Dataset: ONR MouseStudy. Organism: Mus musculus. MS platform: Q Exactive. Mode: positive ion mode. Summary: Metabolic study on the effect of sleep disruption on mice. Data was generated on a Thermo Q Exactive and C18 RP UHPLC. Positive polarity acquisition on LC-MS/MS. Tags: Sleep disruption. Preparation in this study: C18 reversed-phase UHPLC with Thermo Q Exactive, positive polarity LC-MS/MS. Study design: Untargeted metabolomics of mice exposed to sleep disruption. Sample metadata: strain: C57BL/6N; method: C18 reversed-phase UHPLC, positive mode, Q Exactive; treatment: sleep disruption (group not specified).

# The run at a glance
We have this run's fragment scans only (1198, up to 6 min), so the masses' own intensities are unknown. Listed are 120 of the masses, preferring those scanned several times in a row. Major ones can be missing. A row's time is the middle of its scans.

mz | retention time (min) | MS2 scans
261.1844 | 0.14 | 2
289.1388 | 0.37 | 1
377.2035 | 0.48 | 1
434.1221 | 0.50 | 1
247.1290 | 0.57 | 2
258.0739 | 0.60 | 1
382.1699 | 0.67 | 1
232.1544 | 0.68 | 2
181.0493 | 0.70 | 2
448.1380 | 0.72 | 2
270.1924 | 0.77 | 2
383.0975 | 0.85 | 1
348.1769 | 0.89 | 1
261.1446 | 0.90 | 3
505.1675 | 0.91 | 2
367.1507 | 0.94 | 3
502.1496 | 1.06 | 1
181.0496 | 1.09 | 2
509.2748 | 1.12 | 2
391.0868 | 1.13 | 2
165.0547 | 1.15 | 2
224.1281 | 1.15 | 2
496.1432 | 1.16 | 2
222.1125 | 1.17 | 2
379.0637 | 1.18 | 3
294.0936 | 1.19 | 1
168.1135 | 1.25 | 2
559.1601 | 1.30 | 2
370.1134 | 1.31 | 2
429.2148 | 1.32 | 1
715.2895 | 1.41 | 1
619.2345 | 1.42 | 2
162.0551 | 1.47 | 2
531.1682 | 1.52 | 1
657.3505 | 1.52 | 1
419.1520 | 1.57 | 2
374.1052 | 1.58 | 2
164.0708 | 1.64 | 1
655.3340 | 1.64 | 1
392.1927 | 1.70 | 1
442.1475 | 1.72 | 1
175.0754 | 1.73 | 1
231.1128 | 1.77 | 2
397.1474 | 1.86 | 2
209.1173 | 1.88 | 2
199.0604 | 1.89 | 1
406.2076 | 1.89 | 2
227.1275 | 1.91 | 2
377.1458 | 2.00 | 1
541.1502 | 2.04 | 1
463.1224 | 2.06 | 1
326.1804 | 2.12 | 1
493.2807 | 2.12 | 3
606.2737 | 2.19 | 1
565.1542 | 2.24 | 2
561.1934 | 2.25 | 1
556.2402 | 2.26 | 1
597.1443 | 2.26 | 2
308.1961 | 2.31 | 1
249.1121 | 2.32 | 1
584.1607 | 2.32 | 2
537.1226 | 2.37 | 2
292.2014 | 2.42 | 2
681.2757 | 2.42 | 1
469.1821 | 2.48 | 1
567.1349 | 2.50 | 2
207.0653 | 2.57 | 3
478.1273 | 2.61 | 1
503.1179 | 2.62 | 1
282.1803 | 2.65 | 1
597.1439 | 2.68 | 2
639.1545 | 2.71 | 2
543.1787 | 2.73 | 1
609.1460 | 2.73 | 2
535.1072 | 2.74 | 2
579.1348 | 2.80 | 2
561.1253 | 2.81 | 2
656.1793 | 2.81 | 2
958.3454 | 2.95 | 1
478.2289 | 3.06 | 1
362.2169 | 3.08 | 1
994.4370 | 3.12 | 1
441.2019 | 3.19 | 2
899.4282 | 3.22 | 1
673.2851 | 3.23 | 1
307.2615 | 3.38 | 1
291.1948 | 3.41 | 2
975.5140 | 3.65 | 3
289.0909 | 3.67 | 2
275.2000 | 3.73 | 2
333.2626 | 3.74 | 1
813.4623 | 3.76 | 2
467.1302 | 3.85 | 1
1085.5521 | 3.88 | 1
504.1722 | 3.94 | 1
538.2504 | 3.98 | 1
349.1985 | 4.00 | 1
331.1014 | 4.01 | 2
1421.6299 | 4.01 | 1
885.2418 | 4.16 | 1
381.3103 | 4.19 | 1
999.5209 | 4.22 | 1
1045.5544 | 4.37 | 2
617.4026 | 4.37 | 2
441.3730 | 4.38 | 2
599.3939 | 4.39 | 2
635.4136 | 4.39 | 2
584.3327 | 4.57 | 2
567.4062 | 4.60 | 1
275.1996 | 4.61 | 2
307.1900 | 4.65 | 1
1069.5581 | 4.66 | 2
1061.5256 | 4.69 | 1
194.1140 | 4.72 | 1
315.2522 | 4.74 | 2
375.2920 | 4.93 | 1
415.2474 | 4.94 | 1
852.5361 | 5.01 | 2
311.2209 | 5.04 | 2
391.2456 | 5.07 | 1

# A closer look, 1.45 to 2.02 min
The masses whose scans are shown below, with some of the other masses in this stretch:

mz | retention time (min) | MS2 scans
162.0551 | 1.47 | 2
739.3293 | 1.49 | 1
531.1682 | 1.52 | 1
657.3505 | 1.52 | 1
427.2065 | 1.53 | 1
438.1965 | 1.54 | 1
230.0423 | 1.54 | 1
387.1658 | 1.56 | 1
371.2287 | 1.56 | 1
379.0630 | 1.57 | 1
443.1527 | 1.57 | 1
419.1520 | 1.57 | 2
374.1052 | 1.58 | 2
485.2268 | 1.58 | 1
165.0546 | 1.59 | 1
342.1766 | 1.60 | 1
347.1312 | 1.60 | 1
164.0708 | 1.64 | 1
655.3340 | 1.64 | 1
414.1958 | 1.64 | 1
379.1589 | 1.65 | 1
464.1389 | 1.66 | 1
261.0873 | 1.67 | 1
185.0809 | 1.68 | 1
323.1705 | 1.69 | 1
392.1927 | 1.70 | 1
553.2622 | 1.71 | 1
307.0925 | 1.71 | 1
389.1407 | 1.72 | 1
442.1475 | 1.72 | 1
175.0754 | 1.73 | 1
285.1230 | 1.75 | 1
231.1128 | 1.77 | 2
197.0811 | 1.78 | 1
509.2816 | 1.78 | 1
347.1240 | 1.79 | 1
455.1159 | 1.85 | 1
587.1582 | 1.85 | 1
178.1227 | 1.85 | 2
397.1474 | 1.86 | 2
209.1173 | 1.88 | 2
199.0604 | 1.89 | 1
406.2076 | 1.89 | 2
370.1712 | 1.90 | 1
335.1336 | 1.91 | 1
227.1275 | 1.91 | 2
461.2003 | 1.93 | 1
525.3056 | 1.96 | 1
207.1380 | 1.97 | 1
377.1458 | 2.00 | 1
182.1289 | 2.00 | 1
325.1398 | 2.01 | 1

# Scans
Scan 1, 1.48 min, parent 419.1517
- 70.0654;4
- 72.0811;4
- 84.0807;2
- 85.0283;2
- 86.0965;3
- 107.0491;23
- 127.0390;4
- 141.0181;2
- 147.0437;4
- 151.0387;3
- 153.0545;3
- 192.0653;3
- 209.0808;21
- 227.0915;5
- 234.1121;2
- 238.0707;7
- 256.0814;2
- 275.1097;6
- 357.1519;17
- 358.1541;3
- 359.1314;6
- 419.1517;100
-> Neutral losses: C2H4O2 to 359.1314. Small ions: 86.0965 C5H12N+, 85.0283 C4H5O2+, 84.0807 C5H10N+, 72.0811 C4H10N+, 70.0654 C4H8N+. Often a marker: 70.0654 (proline immonium); isomers are possible. Formula: undetermined. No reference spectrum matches.

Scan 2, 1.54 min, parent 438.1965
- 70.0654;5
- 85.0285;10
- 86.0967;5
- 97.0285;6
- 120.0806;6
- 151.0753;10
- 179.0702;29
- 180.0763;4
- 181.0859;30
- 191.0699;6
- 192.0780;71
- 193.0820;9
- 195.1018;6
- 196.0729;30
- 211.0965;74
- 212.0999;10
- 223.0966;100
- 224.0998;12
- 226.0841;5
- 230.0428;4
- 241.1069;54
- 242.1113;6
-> Ion C18H32NO11+, likely [M+NH4]+ of C18H28O11; structure open. (p = 1.00).
Peaks: 85.0285 C4H5O2+; 97.0285 C5H5O2+; 151.0753 C9H11O2+; 179.0702 C10H11O3+; 181.0859 C10H13O3+; 191.0699 C11H11O3+; 192.0780 C11H12O3+•; 195.1018 C11H15O3+; 196.0729 C10H12O4+•; 211.0965 C11H15O4+; 223.0966 C12H15O4+; 241.1069 C12H17O5+ loss of C6H15NO6

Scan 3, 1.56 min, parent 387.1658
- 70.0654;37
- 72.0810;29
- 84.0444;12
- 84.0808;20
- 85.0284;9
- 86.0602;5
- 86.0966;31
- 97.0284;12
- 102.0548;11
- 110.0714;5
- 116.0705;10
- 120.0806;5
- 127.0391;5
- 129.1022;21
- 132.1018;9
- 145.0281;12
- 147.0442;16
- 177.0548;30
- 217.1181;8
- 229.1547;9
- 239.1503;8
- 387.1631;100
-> Small ions: 129.1022 C6H13N2O+, 120.0806 C8H10N+, 116.0705 C5H10NO2+, 102.0548 C4H8NO2+, 97.0284 C5H5O2+, 86.0966 C5H12N+, 86.0602 C4H8NO+, 85.0284 C4H5O2+, 84.0808 C5H10N+, 84.0444 C4H6NO+, 72.0810 C4H10N+, 70.0654 C4H8N+. Often a marker: 86.0966 (leucine or isoleucine immonium), 84.0808 (lysine or pipecolate immonium), 84.0444 (glutamate or glutamine fragment); isomers are possible. Tentative formulas, best first: C19H23N4O5+, score 0.43. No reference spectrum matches.

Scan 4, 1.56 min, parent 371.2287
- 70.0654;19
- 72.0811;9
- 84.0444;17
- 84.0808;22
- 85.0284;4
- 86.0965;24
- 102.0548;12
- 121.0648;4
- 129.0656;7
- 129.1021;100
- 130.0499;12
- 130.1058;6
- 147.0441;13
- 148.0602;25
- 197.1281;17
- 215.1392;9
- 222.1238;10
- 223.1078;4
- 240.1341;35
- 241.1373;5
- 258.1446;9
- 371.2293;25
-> Ion formula C17H31N4O5+; adduct and structure open. (p = 1.00).
Peaks: 70.0654 C4H8N+; 72.0811 C4H10N+; 84.0444 C4H6NO+; 84.0808 C5H10N+; 86.0965 C5H12N+; 102.0548 C4H8NO2+; 129.0656 C5H9N2O2+; 129.1021 C6H13N2O+; 130.0499 C5H8NO3+; 147.0441 C9H7O2+; 148.0602 C5H10NO4+; 197.1281 C10H17N2O2+ loss of C7H14N2O3; 215.1392 C10H19N2O3+ loss of C7H12N2O2; 222.1238 C11H16N3O2+ loss of C6H15NO3; 223.1078 C11H15N2O3+ loss of C6H16N2O2; 240.1341 C11H18N3O3+ loss of C6H13NO2; 258.1446 C11H20N3O4+ loss of C6H11NO; 371.2293 C17H31N4O5+ (precursor)
Chance of each structure: Glu-Lys-Leu, CC(C)CC(NC(=O)C(CCCCN)NC(=O)C(N)CCC(=O)O)C(=O)O as [M+H-H2O]+ 6%; CC(C)CC(NC(=O)C(CCCCN)NC(=O)C1CCC(=O)N1)C(=O)O as [M+H]+ (in silico) 4%; Glu-Lys-Ile, CCC(C)C(NC(=O)C(CCCCN)NC(=O)C(N)CCC(=O)O)C(=O)O as [M+H-H2O]+ 4%; something else 86%

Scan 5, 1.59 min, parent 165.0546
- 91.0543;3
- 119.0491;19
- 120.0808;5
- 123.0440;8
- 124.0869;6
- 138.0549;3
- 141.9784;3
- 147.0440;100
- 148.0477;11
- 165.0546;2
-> [M+H]+, C9H8O3, O=C(O)C=Cc1ccc(O)cc1, p-coumaric acid [level 2].
Peaks: 91.0543 C7H7+ benzyl/tropylium; 119.0491 C8H7O+ loss of CH2O2; 123.0440 C7H7O2+ loss of C2H2O; 147.0440 C9H7O2+ coumaroyl acylium; 165.0546 C9H9O3+ (precursor)

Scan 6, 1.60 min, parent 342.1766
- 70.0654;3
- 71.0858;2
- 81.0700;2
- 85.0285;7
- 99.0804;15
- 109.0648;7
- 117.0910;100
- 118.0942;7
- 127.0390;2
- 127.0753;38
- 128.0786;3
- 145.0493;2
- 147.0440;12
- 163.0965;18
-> Ion C13H28NO9+, likely [M+NH4]+ of C13H24O9; structure open. (p = 0.97).
Peaks: 85.0285 C4H5O2+; 99.0804 C6H11O+; 109.0648 C7H9O+; 117.0910 C6H13O2+; 127.0753 C7H11O2+; 147.0440 C9H7O2+; 163.0965 C7H15O4+ loss of C6H13NO5

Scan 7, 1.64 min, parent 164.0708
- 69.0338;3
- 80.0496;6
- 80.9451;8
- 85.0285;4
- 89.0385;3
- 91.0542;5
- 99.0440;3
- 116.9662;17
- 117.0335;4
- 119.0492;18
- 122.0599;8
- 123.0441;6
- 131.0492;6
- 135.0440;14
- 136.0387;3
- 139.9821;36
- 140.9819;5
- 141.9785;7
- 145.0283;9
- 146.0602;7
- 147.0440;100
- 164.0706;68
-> Ion formula C9H10NO2+; adduct and structure open. (p = 0.99).
Peaks: 80.0496 C5H6N+ loss of C4H4O2; 85.0285 C4H5O2+ loss of C5H5N; 91.0542 C7H7+ loss of C2H3NO2; 117.0335 C8H5O+ loss of CH5NO; 119.0492 C8H7O+ loss of CH3NO; 122.0599 C7H8NO+ loss of C2H2O; 123.0441 C7H7O2+ loss of C2H3N; 135.0440 C8H7O2+ loss of CH3N; 146.0602 C9H8NO+ loss of H2O; 147.0440 C9H7O2+ loss of NH3; 164.0706 C9H10NO2+ (precursor)

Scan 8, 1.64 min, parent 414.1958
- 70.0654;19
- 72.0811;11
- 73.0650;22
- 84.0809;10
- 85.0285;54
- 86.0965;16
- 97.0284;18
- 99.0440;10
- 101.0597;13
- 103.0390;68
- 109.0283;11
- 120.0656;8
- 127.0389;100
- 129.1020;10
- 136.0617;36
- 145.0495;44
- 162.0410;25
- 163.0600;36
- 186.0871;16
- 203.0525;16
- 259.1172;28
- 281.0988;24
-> Ion C16H32NO11+, likely [M+NH4]+ of C16H28O11; structure open. (p = 0.95).
Peaks: 73.0650 C4H9O+; 85.0285 C4H5O2+; 97.0284 C5H5O2+; 99.0440 C5H7O2+; 101.0597 C5H9O2+; 103.0390 C4H7O3+; 109.0283 C6H5O2+; 145.0495 C6H9O4+; 163.0600 C6H11O5+

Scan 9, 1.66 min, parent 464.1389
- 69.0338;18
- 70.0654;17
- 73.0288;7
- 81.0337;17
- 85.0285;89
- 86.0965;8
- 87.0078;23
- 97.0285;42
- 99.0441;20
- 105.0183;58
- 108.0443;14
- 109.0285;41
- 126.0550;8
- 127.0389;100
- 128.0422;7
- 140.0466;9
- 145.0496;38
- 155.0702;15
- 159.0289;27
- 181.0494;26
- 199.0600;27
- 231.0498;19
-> Ion formula C18H26NO13+; adduct and structure open. (p = 1.00). Class: Tannins.
Peaks: 69.0338 C4H5O+; 73.0288 C3H5O2+; 81.0337 C5H5O+; 85.0285 C4H5O2+; 87.0078 C3H3O3+; 97.0285 C5H5O2+; 99.0441 C5H7O2+; 105.0183 C3H5O4+; 109.0285 C6H5O2+; 145.0496 C6H9O4+; 155.0702 C8H11O3+; 159.0289 C6H7O5+; 181.0494 C9H9O4+; 199.0600 C9H11O5+; 231.0498 C9H11O7+

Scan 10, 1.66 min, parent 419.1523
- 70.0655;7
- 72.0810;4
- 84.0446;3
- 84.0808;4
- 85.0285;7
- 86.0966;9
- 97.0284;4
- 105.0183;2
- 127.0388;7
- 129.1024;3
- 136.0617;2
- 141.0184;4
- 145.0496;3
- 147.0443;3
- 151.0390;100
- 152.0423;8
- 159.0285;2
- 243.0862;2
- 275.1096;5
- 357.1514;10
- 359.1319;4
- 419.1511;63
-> Appears at about the same time as scan 8, and the two masses fit one molecule, C16H28O11, as [M+NH4]+ there and [M+Na]+ here. That would make the ion C16H28NaO11+.
Peaks: 85.0285 C4H5O2+; 97.0284 C5H5O2+; 141.0184 C6H5O4+; 151.0390 C8H7O3+; 275.1096 C10H20NaO7+ loss of C6H8O4; 357.1514 C15H26NaO8+ loss of CH2O3; 419.1511 C16H28NaO11+ (precursor)

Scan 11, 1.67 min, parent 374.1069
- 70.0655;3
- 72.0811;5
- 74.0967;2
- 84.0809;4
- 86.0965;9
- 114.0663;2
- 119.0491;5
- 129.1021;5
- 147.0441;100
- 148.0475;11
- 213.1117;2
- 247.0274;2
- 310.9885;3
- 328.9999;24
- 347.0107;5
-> Best ion formula, uncertain: C15H20NO10+. (p = 0.64).
Peaks: 119.0491 C8H7O+; 147.0441 C9H7O2+

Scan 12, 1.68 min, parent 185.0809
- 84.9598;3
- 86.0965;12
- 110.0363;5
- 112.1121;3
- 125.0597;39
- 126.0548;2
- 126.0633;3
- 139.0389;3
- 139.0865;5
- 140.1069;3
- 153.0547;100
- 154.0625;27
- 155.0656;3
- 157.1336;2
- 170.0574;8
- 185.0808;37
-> [M+H]+, C9H12O4, COc1cc(O)cc(OC)c1OC, 3,4,5-Trimethoxyphenol [level 2].
Peaks: 125.0597 C7H9O2+ loss of C2H4O2; 139.0389 C7H7O3+ loss of C2H6O; 153.0547 C8H9O3+ loss of CH4O; 154.0625 C8H10O3+•; 185.0808 C9H13O4+ (precursor)

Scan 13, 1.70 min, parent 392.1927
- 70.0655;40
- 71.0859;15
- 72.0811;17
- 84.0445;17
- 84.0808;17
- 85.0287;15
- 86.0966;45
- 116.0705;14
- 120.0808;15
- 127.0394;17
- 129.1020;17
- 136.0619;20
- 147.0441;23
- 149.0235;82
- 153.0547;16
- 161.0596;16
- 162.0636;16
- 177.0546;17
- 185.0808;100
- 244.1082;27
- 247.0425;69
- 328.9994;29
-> Best ion formula, uncertain: C17H30NO9+. This ion alone may not settle the call. (p = 0.60).
Peaks: 71.0859 C5H11+; 85.0287 C4H5O2+; 147.0441 C9H7O2+; 149.0235 C8H5O3+; 153.0547 C8H9O3+; 161.0596 C10H9O2+; 177.0546 C10H9O3+; 185.0808 C9H13O4+; 244.1082 C15H16O3+•

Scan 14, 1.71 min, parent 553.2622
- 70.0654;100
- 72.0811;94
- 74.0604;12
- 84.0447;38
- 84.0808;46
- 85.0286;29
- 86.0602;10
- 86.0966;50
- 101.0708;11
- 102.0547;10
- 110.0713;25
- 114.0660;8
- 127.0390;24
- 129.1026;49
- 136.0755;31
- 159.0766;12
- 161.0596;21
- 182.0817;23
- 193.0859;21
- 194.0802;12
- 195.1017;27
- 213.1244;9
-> Small ions: 159.0766 C6H11N2O3+, 129.1026 C6H13N2O+, 114.0660 C4H8N3O+, 110.0713 C5H8N3+, 102.0547 C4H8NO2+, 101.0708 C4H9N2O+, 86.0966 C5H12N+, 86.0602 C4H8NO+, 85.0286 C4H5O2+, 84.0808 C5H10N+, 84.0447 C4H6NO+, 74.0604 C3H8NO+, 72.0811 C4H10N+, 70.0654 C4H8N+. Often a marker: 110.0713 (histidine immonium), 86.0966 (leucine or isoleucine immonium), 84.0808 (lysine or pipecolate immonium); isomers are possible. Formula: undetermined. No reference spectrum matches.

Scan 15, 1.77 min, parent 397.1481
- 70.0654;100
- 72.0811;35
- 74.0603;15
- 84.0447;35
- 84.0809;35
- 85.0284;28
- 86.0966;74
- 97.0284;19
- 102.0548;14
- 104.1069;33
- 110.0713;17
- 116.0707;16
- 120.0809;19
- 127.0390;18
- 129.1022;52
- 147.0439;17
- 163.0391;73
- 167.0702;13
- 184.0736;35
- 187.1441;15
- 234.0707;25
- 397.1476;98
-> Small ions: 129.1022 C6H13N2O+, 120.0809 C8H10N+, 116.0707 C5H10NO2+, 104.1069 C5H14NO+, 102.0548 C4H8NO2+, 97.0284 C5H5O2+, 86.0966 C5H12N+, 85.0284 C4H5O2+, 84.0809 C5H10N+, 84.0447 C4H6NO+, 74.0603 C3H8NO+, 72.0811 C4H10N+, 70.0654 C4H8N+. Often a marker: 120.0809 (phenylalanine immonium), 104.1069 (choline), 84.0809 (lysine or pipecolate immonium); isomers are possible. Formula: undetermined. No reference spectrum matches.

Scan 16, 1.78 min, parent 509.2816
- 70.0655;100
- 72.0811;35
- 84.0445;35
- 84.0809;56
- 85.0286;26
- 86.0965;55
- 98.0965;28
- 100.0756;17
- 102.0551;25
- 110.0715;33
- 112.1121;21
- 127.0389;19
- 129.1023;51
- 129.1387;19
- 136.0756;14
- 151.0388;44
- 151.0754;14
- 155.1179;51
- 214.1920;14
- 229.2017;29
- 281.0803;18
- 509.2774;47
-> Small ions: 155.1179 C8H15N2O+, 129.1387 C7H17N2+, 129.1023 C6H13N2O+, 112.1121 C7H14N+, 102.0551 C4H8NO2+, 98.0965 C6H12N+, 86.0965 C5H12N+, 85.0286 C4H5O2+, 84.0809 C5H10N+, 84.0445 C4H6NO+, 72.0811 C4H10N+, 70.0655 C4H8N+. Often a marker: 86.0965 (leucine or isoleucine immonium), 84.0809 (lysine or pipecolate immonium), 84.0445 (glutamate or glutamine fragment); isomers are possible. Tentative formulas, best first: C21H41N4O10+, score 0.17. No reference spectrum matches.

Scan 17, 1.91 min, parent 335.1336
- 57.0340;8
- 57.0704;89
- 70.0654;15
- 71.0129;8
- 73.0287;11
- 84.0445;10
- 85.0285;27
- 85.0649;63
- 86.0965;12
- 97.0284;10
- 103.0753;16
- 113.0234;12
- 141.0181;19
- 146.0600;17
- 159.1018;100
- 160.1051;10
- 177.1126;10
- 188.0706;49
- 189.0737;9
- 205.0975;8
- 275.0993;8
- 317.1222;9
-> Neutral losses: C6H8O6 to 159.1018. Small ions: 159.1018 C8H15O3+, 113.0234 C5H5O3+, 103.0753 C5H11O2+, 97.0284 C5H5O2+, 86.0965 C5H12N+, 85.0649 C5H9O+, 85.0285 C4H5O2+, 84.0445 C4H6NO+, 73.0287 C3H5O2+, 71.0129 C3H3O2+, 70.0654 C4H8N+, 57.0704 C4H9+, 57.0340 C3H5O+. Formula: undetermined. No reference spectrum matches.

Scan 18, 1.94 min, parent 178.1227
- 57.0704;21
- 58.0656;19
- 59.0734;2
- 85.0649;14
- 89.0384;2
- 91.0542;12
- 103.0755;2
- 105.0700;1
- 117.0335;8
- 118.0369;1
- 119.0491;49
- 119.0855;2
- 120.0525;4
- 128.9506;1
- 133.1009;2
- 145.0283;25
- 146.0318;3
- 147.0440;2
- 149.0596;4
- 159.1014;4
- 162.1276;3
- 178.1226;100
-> Ion C11H16NO+, likely [M]+ of C11H16NO; structure open. (p = 0.80).
Peaks: 57.0704 C4H9+ loss of C7H7NO; 58.0656 C3H8N+ loss of C8H8O; 85.0649 C5H9O+ loss of C6H7N; 89.0384 C7H5+ loss of C4H11NO; 91.0542 C7H7+ loss of C4H9NO; 119.0491 C8H7O+ loss of C3H9N; 119.0855 C9H11+ loss of C2H5NO; 133.1009 C10H13+ loss of CH3NO; 178.1226 C11H16NO+ (precursor)
Chance of each structure for C11H16NO [M]+: (3-formylphenyl)methyl-trimethylazanium, C[N+](C)(C)Cc1cccc(C=O)c1 28%; trimethyl(phenacyl)azanium, C[N+](C)(C)CC(=O)c1ccccc1 17%; (2-formylphenyl)methyl-trimethylazanium, C[N+](C)(C)Cc1ccccc1C=O 10%; (4-formylphenyl)methyl-trimethylazanium, C[N+](C)(C)Cc1ccc(C=O)cc1 4%; something else 41%

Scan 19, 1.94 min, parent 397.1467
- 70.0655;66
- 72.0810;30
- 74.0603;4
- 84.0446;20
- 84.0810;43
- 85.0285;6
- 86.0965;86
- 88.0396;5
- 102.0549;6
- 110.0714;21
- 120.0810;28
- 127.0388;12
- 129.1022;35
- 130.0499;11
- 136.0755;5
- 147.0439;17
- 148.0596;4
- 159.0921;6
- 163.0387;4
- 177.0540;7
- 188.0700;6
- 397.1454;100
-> Small ions: 159.0921 C10H11N2+, 130.0499 C5H8NO3+, 120.0810 C8H10N+, 102.0549 C4H8NO2+, 88.0396 C3H6NO2+, 86.0965 C5H12N+, 85.0285 C4H5O2+, 84.0810 C5H10N+, 84.0446 C4H6NO+, 72.0810 C4H10N+, 70.0655 C4H8N+. Often a marker: 120.0810 (phenylalanine immonium), 86.0965 (leucine or isoleucine immonium), 84.0810 (lysine or pipecolate immonium); isomers are possible. Tentative formulas, best first: C15H21N6O7+, score 0.37. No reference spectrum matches.

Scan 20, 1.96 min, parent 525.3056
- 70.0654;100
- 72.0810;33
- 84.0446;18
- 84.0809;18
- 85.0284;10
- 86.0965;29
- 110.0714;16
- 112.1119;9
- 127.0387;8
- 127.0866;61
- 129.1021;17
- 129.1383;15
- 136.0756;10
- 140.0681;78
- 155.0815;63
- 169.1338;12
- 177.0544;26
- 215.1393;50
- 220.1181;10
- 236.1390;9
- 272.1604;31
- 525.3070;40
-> Best ion formula, uncertain: C24H41N6O7+. (p = 0.72).
Peaks: 70.0654 C4H8N+; 72.0810 C4H10N+; 84.0446 C4H6NO+; 84.0809 C5H10N+; 85.0284 C4H5O2+; 86.0965 C5H12N+; 110.0714 C5H8N3+; 112.1119 C7H14N+; 127.0866 C6H11N2O+; 129.1021 C6H13N2O+; 129.1383 C7H17N2+; 136.0756 C8H10NO+; 155.0815 C7H11N2O2+; 169.1338 C9H17N2O+; 177.0544 C10H9O3+; 215.1393 C10H19N2O3+; 236.1390 C12H18N3O2+; 272.1604 C12H22N3O4+; 525.3070 C24H41N6O7+ (precursor)

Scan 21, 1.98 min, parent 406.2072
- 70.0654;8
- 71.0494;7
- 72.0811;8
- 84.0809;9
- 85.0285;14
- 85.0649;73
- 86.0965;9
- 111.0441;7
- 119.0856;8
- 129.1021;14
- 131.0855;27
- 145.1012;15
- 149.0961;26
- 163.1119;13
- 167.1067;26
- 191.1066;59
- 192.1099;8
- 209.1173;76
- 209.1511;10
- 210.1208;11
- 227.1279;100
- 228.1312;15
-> Ion formula C18H32NO9+; adduct and structure open. (p = 1.00).
Peaks: 71.0494 C4H7O+; 85.0285 C4H5O2+; 85.0649 C5H9O+; 111.0441 C6H7O2+; 119.0856 C9H11+; 131.0855 C10H11+; 145.1012 C11H13+; 149.0961 C10H13O+; 163.1119 C11H15O+; 167.1067 C10H15O2+; 191.1066 C12H15O2+; 209.1173 C12H17O3+ loss of C6H15NO6; 227.1279 C12H19O4+ loss of C6H13NO5

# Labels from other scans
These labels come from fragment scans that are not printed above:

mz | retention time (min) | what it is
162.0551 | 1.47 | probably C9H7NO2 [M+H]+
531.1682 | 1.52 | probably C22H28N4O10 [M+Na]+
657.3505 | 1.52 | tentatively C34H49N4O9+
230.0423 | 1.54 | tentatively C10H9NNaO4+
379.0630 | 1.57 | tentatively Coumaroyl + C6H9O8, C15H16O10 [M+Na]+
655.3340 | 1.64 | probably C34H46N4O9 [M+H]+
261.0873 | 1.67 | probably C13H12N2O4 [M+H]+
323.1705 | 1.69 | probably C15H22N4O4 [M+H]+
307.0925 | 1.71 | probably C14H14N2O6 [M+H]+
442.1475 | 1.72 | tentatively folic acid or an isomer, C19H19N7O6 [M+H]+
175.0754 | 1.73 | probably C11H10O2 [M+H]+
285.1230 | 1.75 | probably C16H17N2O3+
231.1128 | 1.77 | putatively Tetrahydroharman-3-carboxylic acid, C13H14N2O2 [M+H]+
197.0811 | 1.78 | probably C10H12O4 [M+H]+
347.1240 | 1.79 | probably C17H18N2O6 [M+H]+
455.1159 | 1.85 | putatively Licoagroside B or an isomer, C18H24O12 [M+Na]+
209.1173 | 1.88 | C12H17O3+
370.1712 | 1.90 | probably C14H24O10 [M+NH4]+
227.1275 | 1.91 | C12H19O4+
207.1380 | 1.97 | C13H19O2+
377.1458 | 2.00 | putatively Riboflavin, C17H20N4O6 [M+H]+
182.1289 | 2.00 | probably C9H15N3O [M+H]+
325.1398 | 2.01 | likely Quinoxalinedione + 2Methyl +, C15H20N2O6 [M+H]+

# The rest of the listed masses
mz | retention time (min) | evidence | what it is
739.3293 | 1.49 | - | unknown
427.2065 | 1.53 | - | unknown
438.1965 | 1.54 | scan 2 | probably C18H28O11 [M+NH4]+
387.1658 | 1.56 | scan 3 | unknown
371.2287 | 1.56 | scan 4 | C17H31N4O5+
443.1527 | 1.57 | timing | probably [M+Na]+ of the molecule that gives 438.1965 (C18H28O11)
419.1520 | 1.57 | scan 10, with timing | probably [M+Na]+ of the molecule that gives 414.1958 (C16H28O11)
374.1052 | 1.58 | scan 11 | tentatively C15H20NO10+
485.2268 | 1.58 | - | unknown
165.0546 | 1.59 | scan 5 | putatively p-coumaric acid, C9H8O3 [M+H]+
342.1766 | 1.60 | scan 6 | probably C13H24O9 [M+NH4]+
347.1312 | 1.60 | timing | probably [M+Na]+ of the molecule that gives 342.1766 (C13H24O9)
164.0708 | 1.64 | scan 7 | C9H10NO2+
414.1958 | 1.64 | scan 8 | probably C16H28O11 [M+NH4]+
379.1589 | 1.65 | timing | probably [M+H-H2O]+ of the molecule that gives 414.1958 (C16H28O11)
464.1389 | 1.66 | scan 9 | C18H26NO13+
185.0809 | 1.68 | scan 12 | putatively 3,4,5-Trimethoxyphenol, C9H12O4 [M+H]+
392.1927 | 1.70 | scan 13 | tentatively C17H30NO9+
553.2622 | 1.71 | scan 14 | unknown
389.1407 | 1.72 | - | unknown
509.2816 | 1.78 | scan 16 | unknown
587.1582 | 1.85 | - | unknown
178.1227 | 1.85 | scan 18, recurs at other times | probably C11H16NO [M]+ (perhaps background, or a peak's tail)
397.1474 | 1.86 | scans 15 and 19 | unknown
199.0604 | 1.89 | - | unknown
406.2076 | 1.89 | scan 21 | C18H32NO9+
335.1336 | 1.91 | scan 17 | unknown
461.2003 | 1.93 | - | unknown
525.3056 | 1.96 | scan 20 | tentatively C24H41N6O7+

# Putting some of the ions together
- At 1.54 min, 2 masses probably come from one molecule, C18H28O11: 438.1965 [M+NH4]+ and 443.1527 [M+Na]+.
- At 1.60 min, 2 masses probably come from one molecule, C13H24O9: 342.1766 [M+NH4]+ and 347.1312 [M+Na]+.
- At 1.64 min, 3 masses probably come from one molecule, C16H28O11: 414.1958 [M+NH4]+, 419.1520 [M+Na]+ and 379.1589 [M+H-H2O]+.